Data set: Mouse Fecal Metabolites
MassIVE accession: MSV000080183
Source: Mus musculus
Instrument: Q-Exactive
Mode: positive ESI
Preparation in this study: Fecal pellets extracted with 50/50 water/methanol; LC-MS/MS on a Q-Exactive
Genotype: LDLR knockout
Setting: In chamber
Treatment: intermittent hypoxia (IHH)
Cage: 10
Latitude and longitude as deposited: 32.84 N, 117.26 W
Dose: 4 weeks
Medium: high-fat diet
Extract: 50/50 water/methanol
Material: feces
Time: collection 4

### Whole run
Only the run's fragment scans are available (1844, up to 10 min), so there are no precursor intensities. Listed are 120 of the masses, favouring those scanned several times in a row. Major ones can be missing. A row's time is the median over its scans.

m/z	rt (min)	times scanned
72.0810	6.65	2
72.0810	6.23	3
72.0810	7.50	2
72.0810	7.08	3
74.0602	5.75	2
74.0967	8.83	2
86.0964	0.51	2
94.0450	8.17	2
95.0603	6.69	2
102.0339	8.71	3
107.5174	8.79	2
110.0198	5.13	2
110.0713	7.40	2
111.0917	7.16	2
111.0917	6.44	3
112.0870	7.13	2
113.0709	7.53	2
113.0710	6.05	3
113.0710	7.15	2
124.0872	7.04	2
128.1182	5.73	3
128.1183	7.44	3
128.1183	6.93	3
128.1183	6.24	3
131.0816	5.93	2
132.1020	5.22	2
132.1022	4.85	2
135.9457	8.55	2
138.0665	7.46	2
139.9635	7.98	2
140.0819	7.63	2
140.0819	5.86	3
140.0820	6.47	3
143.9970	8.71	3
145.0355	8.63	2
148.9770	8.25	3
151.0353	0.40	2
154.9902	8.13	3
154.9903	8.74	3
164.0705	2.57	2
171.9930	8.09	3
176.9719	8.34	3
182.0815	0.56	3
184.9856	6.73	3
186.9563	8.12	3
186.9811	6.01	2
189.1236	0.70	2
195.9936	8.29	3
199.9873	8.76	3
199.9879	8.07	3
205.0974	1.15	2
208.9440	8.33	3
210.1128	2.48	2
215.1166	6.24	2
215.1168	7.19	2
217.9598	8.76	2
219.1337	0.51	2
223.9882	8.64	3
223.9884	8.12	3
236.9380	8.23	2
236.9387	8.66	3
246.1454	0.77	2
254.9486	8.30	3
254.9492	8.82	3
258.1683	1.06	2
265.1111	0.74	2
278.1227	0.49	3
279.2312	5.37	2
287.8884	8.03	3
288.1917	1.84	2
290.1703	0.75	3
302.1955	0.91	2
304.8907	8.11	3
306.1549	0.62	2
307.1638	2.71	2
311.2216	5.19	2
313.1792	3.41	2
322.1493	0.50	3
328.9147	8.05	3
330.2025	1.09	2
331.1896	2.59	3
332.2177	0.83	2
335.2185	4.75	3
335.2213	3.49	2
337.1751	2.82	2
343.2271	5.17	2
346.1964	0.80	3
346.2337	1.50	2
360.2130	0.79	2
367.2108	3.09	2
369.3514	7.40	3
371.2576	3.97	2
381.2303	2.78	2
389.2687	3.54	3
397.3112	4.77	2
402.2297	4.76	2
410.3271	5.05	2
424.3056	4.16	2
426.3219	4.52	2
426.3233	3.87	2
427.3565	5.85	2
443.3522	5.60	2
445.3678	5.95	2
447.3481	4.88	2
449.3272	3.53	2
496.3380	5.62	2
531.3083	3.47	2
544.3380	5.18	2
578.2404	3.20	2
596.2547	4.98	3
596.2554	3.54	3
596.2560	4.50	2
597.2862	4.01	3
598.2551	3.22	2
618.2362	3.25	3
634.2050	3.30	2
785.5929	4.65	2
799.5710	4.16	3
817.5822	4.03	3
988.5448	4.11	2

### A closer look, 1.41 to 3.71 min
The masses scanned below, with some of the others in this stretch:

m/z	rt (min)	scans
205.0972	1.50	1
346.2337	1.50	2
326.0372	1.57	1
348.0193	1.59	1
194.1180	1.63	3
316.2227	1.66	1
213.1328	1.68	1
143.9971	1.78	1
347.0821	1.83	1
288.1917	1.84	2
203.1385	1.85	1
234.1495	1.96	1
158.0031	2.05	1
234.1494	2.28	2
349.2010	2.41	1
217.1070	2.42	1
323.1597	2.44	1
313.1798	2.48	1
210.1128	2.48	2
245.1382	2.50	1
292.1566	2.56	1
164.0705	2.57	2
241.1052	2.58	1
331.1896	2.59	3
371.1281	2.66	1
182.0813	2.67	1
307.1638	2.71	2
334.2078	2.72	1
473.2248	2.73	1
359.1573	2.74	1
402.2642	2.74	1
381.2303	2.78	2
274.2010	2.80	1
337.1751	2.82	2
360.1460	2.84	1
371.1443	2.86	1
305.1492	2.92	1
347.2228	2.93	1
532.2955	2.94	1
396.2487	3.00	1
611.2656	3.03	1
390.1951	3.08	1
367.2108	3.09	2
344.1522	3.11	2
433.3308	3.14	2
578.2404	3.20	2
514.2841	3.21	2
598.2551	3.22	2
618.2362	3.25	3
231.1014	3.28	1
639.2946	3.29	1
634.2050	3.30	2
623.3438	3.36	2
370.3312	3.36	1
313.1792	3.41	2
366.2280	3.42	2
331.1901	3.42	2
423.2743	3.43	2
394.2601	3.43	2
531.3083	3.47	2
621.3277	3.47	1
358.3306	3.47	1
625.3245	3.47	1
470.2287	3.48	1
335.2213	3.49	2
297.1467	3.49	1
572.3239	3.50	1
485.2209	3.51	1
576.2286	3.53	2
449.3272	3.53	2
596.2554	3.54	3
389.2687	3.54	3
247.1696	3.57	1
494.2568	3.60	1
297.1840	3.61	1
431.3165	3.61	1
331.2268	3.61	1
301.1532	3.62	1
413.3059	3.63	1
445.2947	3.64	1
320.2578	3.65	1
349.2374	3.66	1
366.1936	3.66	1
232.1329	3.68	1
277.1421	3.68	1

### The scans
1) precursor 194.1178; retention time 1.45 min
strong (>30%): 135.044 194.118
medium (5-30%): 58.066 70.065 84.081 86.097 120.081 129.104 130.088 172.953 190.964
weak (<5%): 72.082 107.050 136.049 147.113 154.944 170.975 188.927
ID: Composition C11H16NO2+; not identified further. Estimated probability 0.99.
Peak formulas, by exact mass:
  58.066 C3H8N+
  70.065 C4H8N+
  72.082 C4H10N+
  84.081 C5H10N+
  86.097 C5H12N+
  120.081 C8H10N+ (loss of C3H6O2)
  135.044 C8H7O2+ (loss of C3H9N)
  194.118 C11H16NO2+ (precursor)

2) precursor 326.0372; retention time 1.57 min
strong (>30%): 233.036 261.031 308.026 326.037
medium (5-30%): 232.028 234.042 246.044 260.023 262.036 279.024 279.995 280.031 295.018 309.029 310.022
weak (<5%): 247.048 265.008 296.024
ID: [M+H]+ of C11H11N5O3S2, probably Urothion, CSc1c(C(O)CO)sc2nc3nc(N)[nH]c(=O)c3nc12. Estimated probability 0.77. Class: Pteridines and derivatives.
Peak formulas, by exact mass:
  232.028 C9H6N5OS+ (loss of C2H6O2S)
  233.036 C9H7N5OS+•
  246.044 C10H8N5OS+ (loss of CH4O2S)
  260.023 C10H6N5O2S+
  261.031 C10H7N5O2S+•
  279.024 C10H9N5OS2+•
  279.995 C9H6N5O2S2+ (loss of C2H6O)
  280.031 C10H10N5OS2+ (loss of CH2O2)
  295.018 C10H9N5O2S2+•
  308.026 C11H10N5O2S2+ (loss of H2O)
  326.037 C11H12N5O3S2+ (precursor)
Ranked candidates for C11H11N5O3S2 [M+H]+:
  Urothion, CSc1c(C(O)CO)sc2nc3nc(N)[nH]c(=O)c3nc12 (77%)
  not listed (23%)

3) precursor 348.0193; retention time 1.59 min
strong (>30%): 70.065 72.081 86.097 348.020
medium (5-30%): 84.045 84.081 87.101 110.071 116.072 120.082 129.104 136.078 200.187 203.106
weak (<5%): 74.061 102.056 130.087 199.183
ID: Appears at about the same time as scan 2, and together they fit one molecule, C11H11N5O3S2, as [M+H]+ there and [M+Na]+ here. The ion is then C11H11N5NaO3S2+.

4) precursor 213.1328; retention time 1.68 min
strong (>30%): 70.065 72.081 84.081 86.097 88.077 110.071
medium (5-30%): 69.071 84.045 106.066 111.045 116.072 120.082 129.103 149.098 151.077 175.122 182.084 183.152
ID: Best ion formula, uncertain: C9H17N4O2+. Estimated probability 0.89.
Peak formulas, by exact mass:
  69.071 C5H9+
  70.065 C4H8N+
  72.081 C4H10N+
  84.045 C4H6NO+
  84.081 C5H10N+
  86.097 C5H12N+
  88.077 C4H10NO+
  106.066 C7H8N+
  110.071 C5H8N3+
  111.045 C6H7O2+
  129.103 C6H13N2O+ (loss of C3H4N2O)

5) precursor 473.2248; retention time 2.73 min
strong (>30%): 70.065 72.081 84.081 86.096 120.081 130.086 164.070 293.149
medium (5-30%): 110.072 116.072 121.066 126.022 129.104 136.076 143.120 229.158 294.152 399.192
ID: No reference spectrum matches. No confident formula. By mass alone: 136.076 C8H10NO+, 130.086 C6H12NO2+, 120.081 C8H10N+, 86.096 C5H12N+, 84.081 C5H10N+, 72.081 C4H10N+, 70.065 C4H8N+.

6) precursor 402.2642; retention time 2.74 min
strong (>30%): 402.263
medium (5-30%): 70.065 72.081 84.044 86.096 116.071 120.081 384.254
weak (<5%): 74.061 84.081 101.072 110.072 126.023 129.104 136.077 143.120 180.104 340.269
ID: Ion C24H36NO4+; neutral C24H35NO4, RDBE 8; structure open.
Peak formulas, by exact mass:
  70.065 C4H8N+
  72.081 C4H10N+
  74.061 C3H8NO+
  84.044 C4H6NO+
  84.081 C5H10N+
  86.096 C5H12N+
  116.071 C5H10NO2+
  120.081 C8H10N+
  384.254 C24H34NO3+ (loss of H2O)
  402.263 C24H36NO4+ (precursor)

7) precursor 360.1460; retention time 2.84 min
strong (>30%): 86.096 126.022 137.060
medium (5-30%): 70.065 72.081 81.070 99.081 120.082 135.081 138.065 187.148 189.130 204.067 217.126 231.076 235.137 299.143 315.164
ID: Ion C16H26NO6S+, likely [M+H]+ of C16H25NO6S; structure open. Estimated probability 0.93.
Peak formulas, by exact mass:
  70.065 C4H8N+
  72.081 C4H10N+
  81.070 C6H9+
  86.096 C5H12N+
  99.081 C6H11O+
  126.022 C2H8NO3S+
  135.081 C9H11O+
  137.060 C8H9O2+
  187.148 C14H19+
  189.130 C10H21OS+
  217.126 C11H21O2S+
  235.137 C11H23O3S+
Ranked candidates for C16H25NO6S [M+H]+:
  COc1cc(CCCCCCC(=O)NCCS(=O)(=O)O)ccc1O (in silico) (19%)
  not listed (81%)

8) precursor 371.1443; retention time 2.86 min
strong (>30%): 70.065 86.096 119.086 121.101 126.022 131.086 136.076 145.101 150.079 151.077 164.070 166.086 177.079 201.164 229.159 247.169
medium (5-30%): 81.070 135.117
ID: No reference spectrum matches. No confident formula. By mass alone: 145.101 C11H13+, 136.076 C8H10NO+, 135.117 C10H15+, 131.086 C10H11+, 121.101 C9H13+, 119.086 C9H11+, 86.096 C5H12N+, 81.070 C6H9+, 70.065 C4H8N+.

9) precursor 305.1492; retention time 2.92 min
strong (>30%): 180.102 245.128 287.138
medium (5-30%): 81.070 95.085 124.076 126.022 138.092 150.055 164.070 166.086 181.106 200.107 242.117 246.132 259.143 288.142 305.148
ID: Composition C16H21N2O4+; not identified further. Estimated probability 0.99.
Peak formulas, by exact mass:
  81.070 C6H9+
  95.085 C7H11+
  124.076 C7H10NO+
  138.092 C8H12NO+
  150.055 C8H8NO2+
  164.070 C9H10NO2+
  166.086 C9H12NO2+
  180.102 C10H14NO2+
  200.107 C13H14NO+
  242.117 C15H16NO2+ (loss of CH5NO2)
  245.128 C14H17N2O2+ (loss of C2H4O2)
  259.143 C15H19N2O2+ (loss of CH2O2)
  287.138 C16H19N2O3+ (loss of H2O)
  305.148 C16H21N2O4+ (precursor)

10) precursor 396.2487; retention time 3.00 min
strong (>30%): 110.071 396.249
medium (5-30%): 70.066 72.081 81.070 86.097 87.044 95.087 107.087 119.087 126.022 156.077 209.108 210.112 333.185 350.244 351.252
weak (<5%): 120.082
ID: Ion C20H34N3O5+, likely [M+H]+ of C20H33N3O5; structure open. Estimated probability 0.87. Class: Carboxylic acids and derivatives.
Peak formulas, by exact mass:
  70.066 C4H8N+
  72.081 C4H10N+
  81.070 C6H9+
  86.097 C5H12N+
  87.044 C4H7O2+
  95.087 C7H11+
  110.071 C5H8N3+
  156.077 C6H10N3O2+
  209.108 C14H13N2+
  210.112 C11H16NO3+
  350.244 C19H32N3O3+ (loss of CH2O2)
  351.252 C19H33N3O3+•
  396.249 C20H34N3O5+ (precursor)
Ranked candidates for C20H33N3O5 [M+H]+:
  O=C(O)CCCCCCCCCCCCC(=O)NC(Cc1cnc[nH]1)C(=O)O (in silico) (15%)
  CCCCCCCCCCOC(=O)CCC(=O)NC(Cc1cnc[nH]1)C(=O)O (in silico) (3%)
  not listed (82%)

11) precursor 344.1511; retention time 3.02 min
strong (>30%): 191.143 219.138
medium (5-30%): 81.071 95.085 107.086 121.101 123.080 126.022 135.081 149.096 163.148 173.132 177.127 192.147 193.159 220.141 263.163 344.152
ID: Composition C16H26NO5S+; not identified further. Estimated probability 0.92.
Peak formulas, by exact mass:
  81.071 C6H9+
  95.085 C7H11+
  107.086 C8H11+
  121.101 C9H13+
  123.080 C8H11O+
  126.022 C2H8NO3S+
  135.081 C9H11O+
  149.096 C10H13O+
  163.148 C12H19+
  173.132 C13H17+
  177.127 C12H17O+
  191.143 C13H19O+
  193.159 C13H21O+
  219.138 C14H19O2+
  263.163 C16H23O3+ (loss of H3NO2S)
  344.152 C16H26NO5S+ (precursor)

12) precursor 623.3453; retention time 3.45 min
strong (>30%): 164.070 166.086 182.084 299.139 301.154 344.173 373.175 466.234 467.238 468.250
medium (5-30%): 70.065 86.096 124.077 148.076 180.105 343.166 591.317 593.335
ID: Ion C34H47N4O7+, likely [M+H]+ of C34H46N4O7; structure open. This scan alone may not settle the call. Estimated probability 0.77.
Peak formulas, by exact mass:
  70.065 C4H8N+
  86.096 C5H12N+
  148.076 C9H10NO+
  164.070 C9H10NO2+
  166.086 C9H12NO2+
  182.084 C12H10N2+•
  299.139 C17H19N2O3+
  301.154 C17H21N2O3+
  343.166 C19H23N2O4+
  344.173 C19H24N2O4+•
  373.175 C20H25N2O5+
  466.234 C26H32N3O5+
  468.250 C26H34N3O5+
  591.317 C33H43N4O6+ (loss of CH4O)
  593.335 C33H45N4O6+ (loss of CH2O)

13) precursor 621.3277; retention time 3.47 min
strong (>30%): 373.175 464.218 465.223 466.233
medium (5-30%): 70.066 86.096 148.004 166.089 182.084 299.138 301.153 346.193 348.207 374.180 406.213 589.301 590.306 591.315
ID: Best ion formula, uncertain: C34H45N4O7+. Estimated probability 0.74.
Peak formulas, by exact mass:
  70.066 C4H8N+
  86.096 C5H12N+
  182.084 C12H10N2+•
  299.138 C17H19N2O3+
  301.153 C14H23NO6+•
  348.207 C22H26N3O+
  373.175 C20H25N2O5+
  406.213 C24H28N3O3+
  464.218 C26H30N3O5+
  465.223 C26H31N3O5+•
  466.233 C26H32N3O5+
  589.301 C33H41N4O6+ (loss of CH4O)
  591.315 C33H43N4O6+ (loss of CH2O)

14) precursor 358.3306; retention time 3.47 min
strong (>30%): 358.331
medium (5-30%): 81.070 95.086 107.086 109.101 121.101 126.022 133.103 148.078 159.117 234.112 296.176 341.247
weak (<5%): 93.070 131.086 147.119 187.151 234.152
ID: Best ion formula, uncertain: C21H44NO3+. The call may need more than this one scan.

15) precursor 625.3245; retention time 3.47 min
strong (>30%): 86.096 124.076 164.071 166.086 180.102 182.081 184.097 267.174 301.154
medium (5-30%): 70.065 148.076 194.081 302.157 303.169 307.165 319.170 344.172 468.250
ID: Ion C33H45N4O8+, likely [M+H]+ of C33H44N4O8; structure open. Estimated probability 0.72.
Peak formulas, by exact mass:
  70.065 C4H8N+
  86.096 C5H12N+
  124.076 C7H10NO+
  148.076 C9H10NO+
  164.071 C9H10NO2+
  166.086 C9H12NO2+
  180.102 C10H14NO2+
  182.081 C9H12NO3+
  184.097 C9H14NO3+
  194.081 C10H12NO3+
  267.174 C19H23O+
  301.154 C17H21N2O3+
  303.169 C17H23N2O3+
  307.165 C16H23N2O4+
  319.170 C22H23O2+
  344.172 C16H26NO7+
  468.250 C26H34N3O5+

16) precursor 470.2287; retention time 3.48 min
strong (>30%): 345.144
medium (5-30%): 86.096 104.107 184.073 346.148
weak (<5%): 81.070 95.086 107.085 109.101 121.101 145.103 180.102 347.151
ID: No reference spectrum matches. No confident formula. By mass alone: 104.107 C5H14NO+, 86.096 C5H12N+.

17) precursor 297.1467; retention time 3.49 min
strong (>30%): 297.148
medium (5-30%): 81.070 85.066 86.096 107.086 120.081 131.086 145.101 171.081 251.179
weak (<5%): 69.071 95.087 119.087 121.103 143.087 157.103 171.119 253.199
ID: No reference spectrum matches. No confident formula. By mass alone: 145.101 C11H13+, 131.086 C10H11+, 120.081 C8H10N+, 107.086 C8H11+, 86.096 C5H12N+, 85.066 C5H9O+, 81.070 C6H9+, 69.071 C5H9+.

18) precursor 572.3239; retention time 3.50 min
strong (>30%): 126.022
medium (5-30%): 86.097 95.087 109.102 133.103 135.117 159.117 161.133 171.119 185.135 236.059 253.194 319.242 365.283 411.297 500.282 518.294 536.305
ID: Ion C29H50NO8S+, likely [M+H]+ of C29H49NO8S; structure open. Estimated probability 0.75. Class: Steroids and steroid derivatives.
Peak formulas, by exact mass:
  86.097 C5H12N+
  95.087 C7H11+
  126.022 C2H8NO3S+
  135.117 C10H15+
  159.117 C12H15+
  161.133 C12H17+
  171.119 C10H19S+
  185.135 C11H21S+
  236.059 C8H14NO5S+
  253.194 C19H25+
  365.283 C26H37O+
  411.297 C20H43O8+
  500.282 C29H42NO4S+
  518.294 C29H44NO5S+ (loss of 3 H2O)
  536.305 C29H46NO6S+ (loss of 2 H2O)

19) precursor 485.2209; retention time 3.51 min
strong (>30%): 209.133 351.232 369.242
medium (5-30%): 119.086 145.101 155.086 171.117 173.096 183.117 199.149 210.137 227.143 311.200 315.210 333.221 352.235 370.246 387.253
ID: Ion C24H37O8S+, likely [M+H]+ of C24H36O8S; structure open. Estimated probability 0.87.
Peak formulas, by exact mass:
  119.086 C9H11+
  145.101 C11H13+
  155.086 C12H11+
  171.117 C13H15+
  173.096 C12H13O+
  183.117 C14H15+
  199.149 C15H19+
  209.133 C16H17+
  227.143 C16H19O+
  311.200 C21H27O2+
  387.253 C24H35O4+ (loss of H2O4S)

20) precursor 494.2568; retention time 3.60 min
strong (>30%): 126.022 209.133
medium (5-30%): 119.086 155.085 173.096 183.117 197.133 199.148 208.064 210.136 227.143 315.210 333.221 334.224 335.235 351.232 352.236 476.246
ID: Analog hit: a known compound | CC(CCC(=O)NCCS(=O)(=O)O)C1CCC2C3C=CC4CC(=O)CCC4(C)C3CC(O)C12C | [M+H]+ | delta -2.0157 | -H2. (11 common, 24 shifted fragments) Likely C26H39NO6S, observed as [M+H]+. The scaffold is a hypothesis.
Peak formulas, by exact mass:
  119.086 C9H11+
  126.022 C2H8NO3S+
  155.085 C12H11+
  173.096 C12H13O+
  183.117 C14H15+
  197.133 C15H17+
  199.148 C15H19+
  208.064 C7H14NO4S+
  209.133 C16H17+
  227.143 C16H19O+
  315.210 C24H27+
  333.221 C24H29O+
  335.235 C24H31O+
  351.232 C24H31O2+
  476.246 C26H38NO5S+ (loss of H2O)

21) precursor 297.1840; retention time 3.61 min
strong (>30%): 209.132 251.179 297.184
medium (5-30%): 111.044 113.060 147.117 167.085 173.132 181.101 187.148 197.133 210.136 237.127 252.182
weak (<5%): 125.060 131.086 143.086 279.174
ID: Ion C20H25O2+, likely [M+H]+ of C20H24O2; structure open. Estimated probability 0.95.
Peak formulas, by exact mass:
  111.044 C6H7O2+
  113.060 C6H9O2+
  125.060 C7H9O2+
  143.086 C11H11+
  147.117 C11H15+
  167.085 C13H11+
  173.132 C13H17+
  181.101 C14H13+
  187.148 C14H19+
  197.133 C15H17+
  209.132 C16H17+ (loss of C4H8O2)
  237.127 C17H17O+ (loss of C3H8O)
  251.179 C19H23+ (loss of CH2O2)
  279.174 C20H23O+ (loss of H2O)
  297.184 C20H25O2+ (precursor)
Ranked candidates for C20H24O2 [M+H]+:
  CC(C)c1ccc2c(c1)CCC1C3=C(CCC21C)C(=O)OC3 (44%)
  not listed (56%)

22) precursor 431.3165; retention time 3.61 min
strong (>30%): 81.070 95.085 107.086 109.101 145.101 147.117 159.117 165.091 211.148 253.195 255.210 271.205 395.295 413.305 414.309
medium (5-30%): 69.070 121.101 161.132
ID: Composition C27H43O4+; not identified further. Estimated probability 1.00.
Peak formulas, by exact mass:
  69.070 C5H9+
  81.070 C6H9+
  95.085 C7H11+
  107.086 C8H11+
  109.101 C8H13+
  121.101 C9H13+
  145.101 C11H13+
  147.117 C11H15+
  159.117 C12H15+
  161.132 C12H17+
  165.091 C10H13O2+
  211.148 C16H19+
  253.195 C19H25+
  255.210 C19H27+
  271.205 C19H27O+
  395.295 C27H39O2+ (loss of 2 H2O)
  413.305 C27H41O3+ (loss of H2O)

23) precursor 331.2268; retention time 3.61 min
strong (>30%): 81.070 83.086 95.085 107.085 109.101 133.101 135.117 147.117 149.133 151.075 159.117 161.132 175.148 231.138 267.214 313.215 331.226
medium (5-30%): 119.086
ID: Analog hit: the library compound | CC(CC(=O)O)C1CCC2C3CC(O)C4CC(O)CCC4(C)C3CCC12C | [M+H-H2O]+ | delta -30.0470 | -C2H6. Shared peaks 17, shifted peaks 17. That gives C21H31O3+. The link is tentative.
Peak formulas, by exact mass:
  95.085 C7H11+
  107.085 C8H11+
  109.101 C8H13+
  119.086 C9H11+
  133.101 C10H13+
  135.117 C10H15+
  147.117 C11H15+
  149.133 C11H17+
  151.075 C9H11O2+
  159.117 C12H15+
  161.132 C12H17+
  175.148 C13H19+
  231.138 C15H19O2+
  313.215 C21H29O2+ (loss of H2O)
  331.226 C21H31O3+ (precursor)

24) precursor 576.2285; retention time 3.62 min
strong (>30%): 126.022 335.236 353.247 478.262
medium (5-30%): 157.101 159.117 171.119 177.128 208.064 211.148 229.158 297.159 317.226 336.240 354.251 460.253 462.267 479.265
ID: Composition C26H42NO9S2+; not identified further. Estimated probability 0.99. Class: Steroids and steroid derivatives.
Peak formulas, by exact mass:
  126.022 C2H8NO3S+
  157.101 C12H13+
  159.117 C12H15+
  171.119 C10H19S+
  177.128 C12H17O+
  208.064 C7H14NO4S+
  211.148 C16H19+
  229.158 C16H21O+
  317.226 C24H29+
  335.236 C24H31O+
  353.247 C24H33O2+
  478.262 C26H40NO5S+ (loss of H2O4S)

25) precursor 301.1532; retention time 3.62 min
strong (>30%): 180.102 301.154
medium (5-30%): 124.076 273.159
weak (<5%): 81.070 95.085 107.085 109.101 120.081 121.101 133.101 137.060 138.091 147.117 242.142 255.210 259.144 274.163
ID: Composition C17H21N2O3+; not identified further. May be an in-source fragment. Estimated probability 0.98.
Peak formulas, by exact mass:
  81.070 C6H9+
  95.085 C7H11+
  107.085 C8H11+
  109.101 C8H13+
  124.076 C7H10NO+
  133.101 C10H13+
  137.060 C8H9O2+
  147.117 C11H15+
  180.102 C10H14NO2+
  259.144 C15H19N2O2+ (loss of C2H2O)
  273.159 C16H21N2O2+ (loss of CO)
  301.154 C17H21N2O3+ (precursor)

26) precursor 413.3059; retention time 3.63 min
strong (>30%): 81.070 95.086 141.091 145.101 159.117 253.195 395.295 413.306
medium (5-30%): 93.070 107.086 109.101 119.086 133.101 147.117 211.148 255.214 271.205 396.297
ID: Composition C27H41O3+; not identified further. Estimated probability 1.00. Class: Steroids and steroid derivatives.
Peak formulas, by exact mass:
  81.070 C6H9+
  93.070 C7H9+
  95.086 C7H11+
  107.086 C8H11+
  109.101 C8H13+
  119.086 C9H11+
  133.101 C10H13+
  141.091 C8H13O2+
  145.101 C11H13+
  147.117 C11H15+
  159.117 C12H15+
  211.148 C16H19+
  253.195 C19H25+
  271.205 C19H27O+
  395.295 C27H39O2+ (loss of H2O)
  413.306 C27H41O3+ (precursor)

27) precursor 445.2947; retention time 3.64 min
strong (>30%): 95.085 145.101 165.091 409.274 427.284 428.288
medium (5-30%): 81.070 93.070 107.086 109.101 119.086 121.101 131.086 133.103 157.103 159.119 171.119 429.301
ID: Composition C27H41O5+; not identified further. Estimated probability 0.97. Class: Steroids and steroid derivatives.
Peak formulas, by exact mass:
  81.070 C6H9+
  93.070 C7H9+
  95.085 C7H11+
  107.086 C8H11+
  109.101 C8H13+
  119.086 C9H11+
  121.101 C9H13+
  131.086 C10H11+
  145.101 C11H13+
  165.091 C10H13O2+
  409.274 C27H37O3+ (loss of 2 H2O)
  427.284 C27H39O4+ (loss of H2O)

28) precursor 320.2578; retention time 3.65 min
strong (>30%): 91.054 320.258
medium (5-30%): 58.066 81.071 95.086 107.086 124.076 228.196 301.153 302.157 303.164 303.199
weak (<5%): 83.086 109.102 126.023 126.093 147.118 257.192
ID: Ion C20H34NO2+, likely [M]+ of C20H34NO2; structure open. Estimated probability 0.92.
Peak formulas, by exact mass:
  58.066 C3H8N+
  81.071 C6H9+
  83.086 C6H11+
  91.054 C7H7+
  95.086 C7H11+
  107.086 C8H11+
  124.076 C7H10NO+
  228.196 C13H26NO2+ (loss of C7H8)
  320.258 C20H34NO2+ (precursor)
Ranked candidates for C20H34NO2 [M]+:
  C[N+](C)(CCCCCCCCCCC(=O)O)Cc1ccccc1 (in silico) (17%)
  not listed (83%)

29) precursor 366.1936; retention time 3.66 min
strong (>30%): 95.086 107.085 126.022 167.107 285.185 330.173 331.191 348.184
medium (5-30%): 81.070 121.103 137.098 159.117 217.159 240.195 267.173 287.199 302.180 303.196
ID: Ion C16H32NO6S+, likely [M+H]+ of C16H31NO6S; structure open. Estimated probability 0.95.
Peak formulas, by exact mass:
  81.070 C6H9+
  95.086 C7H11+
  107.085 C8H11+
  126.022 C2H8NO3S+
  159.117 C12H15+
  167.107 C10H15O2+
  217.159 C15H21O+
  240.195 C14H26NO2+
  302.180 C15H28NO3S+ (loss of CH2O2 + H2O)
  330.173 C16H28NO4S+ (loss of 2 H2O)
  348.184 C16H30NO5S+ (loss of H2O)
Ranked candidates for C16H31NO6S [M+H]+:
  O=C(O)CCCCCCCCCCCCC(=O)NCCS(=O)(=O)O (in silico) (18%)
  not listed (82%)

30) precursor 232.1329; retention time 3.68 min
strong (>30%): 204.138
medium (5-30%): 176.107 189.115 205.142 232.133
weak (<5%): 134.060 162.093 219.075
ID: Composition C14H18NO2+; not identified further. Estimated probability 1.00.
Peak formulas, by exact mass:
  176.107 C11H14NO+ (loss of C3H4O)
  204.138 C13H18NO+ (loss of CO)
  232.133 C14H18NO2+ (precursor)

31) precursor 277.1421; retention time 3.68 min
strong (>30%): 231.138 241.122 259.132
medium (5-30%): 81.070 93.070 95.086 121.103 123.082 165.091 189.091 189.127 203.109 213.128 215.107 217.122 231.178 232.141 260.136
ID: Ion C16H21O4+, likely [M+H]+ of C16H20O4; structure open. Estimated probability 0.81.
Peak formulas, by exact mass:
  81.070 C6H9+
  93.070 C7H9+
  95.086 C7H11+
  165.091 C10H13O2+
  189.091 C12H13O2+ (loss of C4H8O2)
  189.127 C13H17O+ (loss of C3H4O3)
  213.128 C15H17O+ (loss of CH2O2 + H2O)
  215.107 C14H15O2+ (loss of C2H6O2)
  217.122 C14H17O2+ (loss of C2H4O2)
  231.138 C15H19O2+ (loss of CH2O2)
  241.122 C16H17O2+ (loss of 2 H2O)
  259.132 C16H19O3+ (loss of H2O)
Ranked candidates:
  CC1=C(C)C(=O)C(CCC2(C)CCC(=O)O2)=C(C)C1=O as [M+H]+ (21%)
  CC(=CCC1=C(C)C(=O)C(C)=C(C)C1=O)CCC(=O)O as [M+H]+ (16%)
  Tocopheronic acid, CC1=C(C)C(=O)C(CCC(C)(O)CCC(=O)O)=C(C)C1=O as [M+H-H2O]+ (7%)
  not listed (56%)

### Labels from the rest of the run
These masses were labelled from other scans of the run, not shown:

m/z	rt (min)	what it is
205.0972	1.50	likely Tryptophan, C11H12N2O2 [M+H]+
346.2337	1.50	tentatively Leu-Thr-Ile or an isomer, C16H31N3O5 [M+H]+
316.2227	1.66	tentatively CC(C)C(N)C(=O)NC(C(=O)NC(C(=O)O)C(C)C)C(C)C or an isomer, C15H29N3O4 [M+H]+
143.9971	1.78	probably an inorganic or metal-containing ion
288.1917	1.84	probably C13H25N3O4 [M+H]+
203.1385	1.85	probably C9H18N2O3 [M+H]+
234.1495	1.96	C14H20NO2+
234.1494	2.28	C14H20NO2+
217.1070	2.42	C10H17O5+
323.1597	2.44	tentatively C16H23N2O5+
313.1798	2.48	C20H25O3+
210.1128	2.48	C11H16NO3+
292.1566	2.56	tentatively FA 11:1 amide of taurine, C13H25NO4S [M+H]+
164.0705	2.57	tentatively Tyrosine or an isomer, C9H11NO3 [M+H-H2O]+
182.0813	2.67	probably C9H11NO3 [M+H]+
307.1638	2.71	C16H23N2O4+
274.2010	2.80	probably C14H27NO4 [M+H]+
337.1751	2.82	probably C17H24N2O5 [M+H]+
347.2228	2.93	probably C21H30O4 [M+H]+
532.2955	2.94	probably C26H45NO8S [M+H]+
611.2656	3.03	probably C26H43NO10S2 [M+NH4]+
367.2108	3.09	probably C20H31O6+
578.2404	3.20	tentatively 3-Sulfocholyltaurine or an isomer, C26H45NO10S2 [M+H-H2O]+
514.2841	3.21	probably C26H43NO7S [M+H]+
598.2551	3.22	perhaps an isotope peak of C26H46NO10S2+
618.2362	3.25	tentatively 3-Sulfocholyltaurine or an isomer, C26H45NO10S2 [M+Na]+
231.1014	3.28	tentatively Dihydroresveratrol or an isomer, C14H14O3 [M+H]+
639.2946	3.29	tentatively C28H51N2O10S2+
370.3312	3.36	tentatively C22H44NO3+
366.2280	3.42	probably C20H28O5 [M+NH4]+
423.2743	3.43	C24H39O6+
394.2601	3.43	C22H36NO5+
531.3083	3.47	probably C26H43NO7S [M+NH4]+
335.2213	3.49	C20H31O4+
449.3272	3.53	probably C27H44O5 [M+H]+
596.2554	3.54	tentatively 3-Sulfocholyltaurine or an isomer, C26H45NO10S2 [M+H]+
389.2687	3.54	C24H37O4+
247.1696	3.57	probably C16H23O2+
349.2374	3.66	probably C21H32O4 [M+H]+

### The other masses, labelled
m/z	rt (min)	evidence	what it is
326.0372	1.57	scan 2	likely Urothion, C11H11N5O3S2 [M+H]+
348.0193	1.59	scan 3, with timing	probably [M+Na]+ of the molecule that gives 326.0372 (likely Urothion)
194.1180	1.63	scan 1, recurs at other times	C11H16NO2+ (perhaps background, or a peak's tail)
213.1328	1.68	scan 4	tentatively C9H17N4O2+
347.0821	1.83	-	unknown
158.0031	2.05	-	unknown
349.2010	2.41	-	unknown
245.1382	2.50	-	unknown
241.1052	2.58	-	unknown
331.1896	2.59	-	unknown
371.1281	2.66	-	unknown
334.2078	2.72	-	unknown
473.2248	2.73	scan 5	unknown
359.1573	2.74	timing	probably [M+Na]+ of the molecule that gives 337.1751 (C17H24N2O5)
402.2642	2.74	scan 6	C24H36NO4+
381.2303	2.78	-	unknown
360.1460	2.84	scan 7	probably C16H25NO6S [M+H]+
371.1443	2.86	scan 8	unknown
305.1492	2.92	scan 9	C16H21N2O4+
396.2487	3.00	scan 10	probably C20H33N3O5 [M+H]+
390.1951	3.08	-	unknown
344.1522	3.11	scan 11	C16H26NO5S+
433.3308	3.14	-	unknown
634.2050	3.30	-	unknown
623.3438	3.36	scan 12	probably C34H46N4O7 [M+H]+
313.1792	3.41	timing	probably [M+H-2H2O]+ of the molecule that gives 366.2280 (C20H28O5)
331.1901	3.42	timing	probably [M+H-H2O]+ of the molecule that gives 366.2280 (C20H28O5)
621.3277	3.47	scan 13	tentatively C34H45N4O7+
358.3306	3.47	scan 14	tentatively C21H44NO3+
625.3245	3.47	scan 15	probably C33H44N4O8 [M+H]+
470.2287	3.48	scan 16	unknown
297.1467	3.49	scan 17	unknown
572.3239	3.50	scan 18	probably C29H49NO8S [M+H]+
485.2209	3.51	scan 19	probably C24H36O8S [M+H]+
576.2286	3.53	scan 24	C26H42NO9S2+
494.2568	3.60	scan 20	probably C26H39NO6S [M+H]+
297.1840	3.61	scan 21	probably C20H24O2 [M+H]+
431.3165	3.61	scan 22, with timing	probably [M+H-H2O]+ of the molecule that gives 449.3272 (C27H44O5)
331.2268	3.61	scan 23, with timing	probably [M+H-H2O]+ of the molecule that gives 349.2374 (C21H32O4)
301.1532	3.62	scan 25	C17H21N2O3+
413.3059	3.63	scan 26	C27H41O3+
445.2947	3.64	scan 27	C27H41O5+
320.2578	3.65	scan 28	probably C20H34NO2 [M]+
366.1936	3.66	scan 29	probably C16H31NO6S [M+H]+
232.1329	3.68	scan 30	C14H18NO2+
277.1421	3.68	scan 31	probably C16H20O4 [M+H]+

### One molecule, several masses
- At 1.57 min, 2 masses probably come from one molecule, likely Urothion (C11H11N5O3S2): 326.0372 [M+H]+ and 348.0193 [M+Na]+.
- At 2.82 min, 2 masses probably come from one molecule, C17H24N2O5: 337.1751 [M+H]+ and 359.1573 [M+Na]+.
- At 3.42 min, 3 masses probably come from one molecule, C20H28O5: 366.2280 [M+NH4]+, 331.1901 [M+H-H2O]+ and 313.1792 [M+H-2H2O]+.
- At 3.53 min, 2 masses probably come from one molecule, C27H44O5: 449.3272 [M+H]+ and 431.3165 [M+H-H2O]+.
- At 3.66 min, 2 masses probably come from one molecule, C21H32O4: 349.2374 [M+H]+ and 331.2268 [M+H-H2O]+.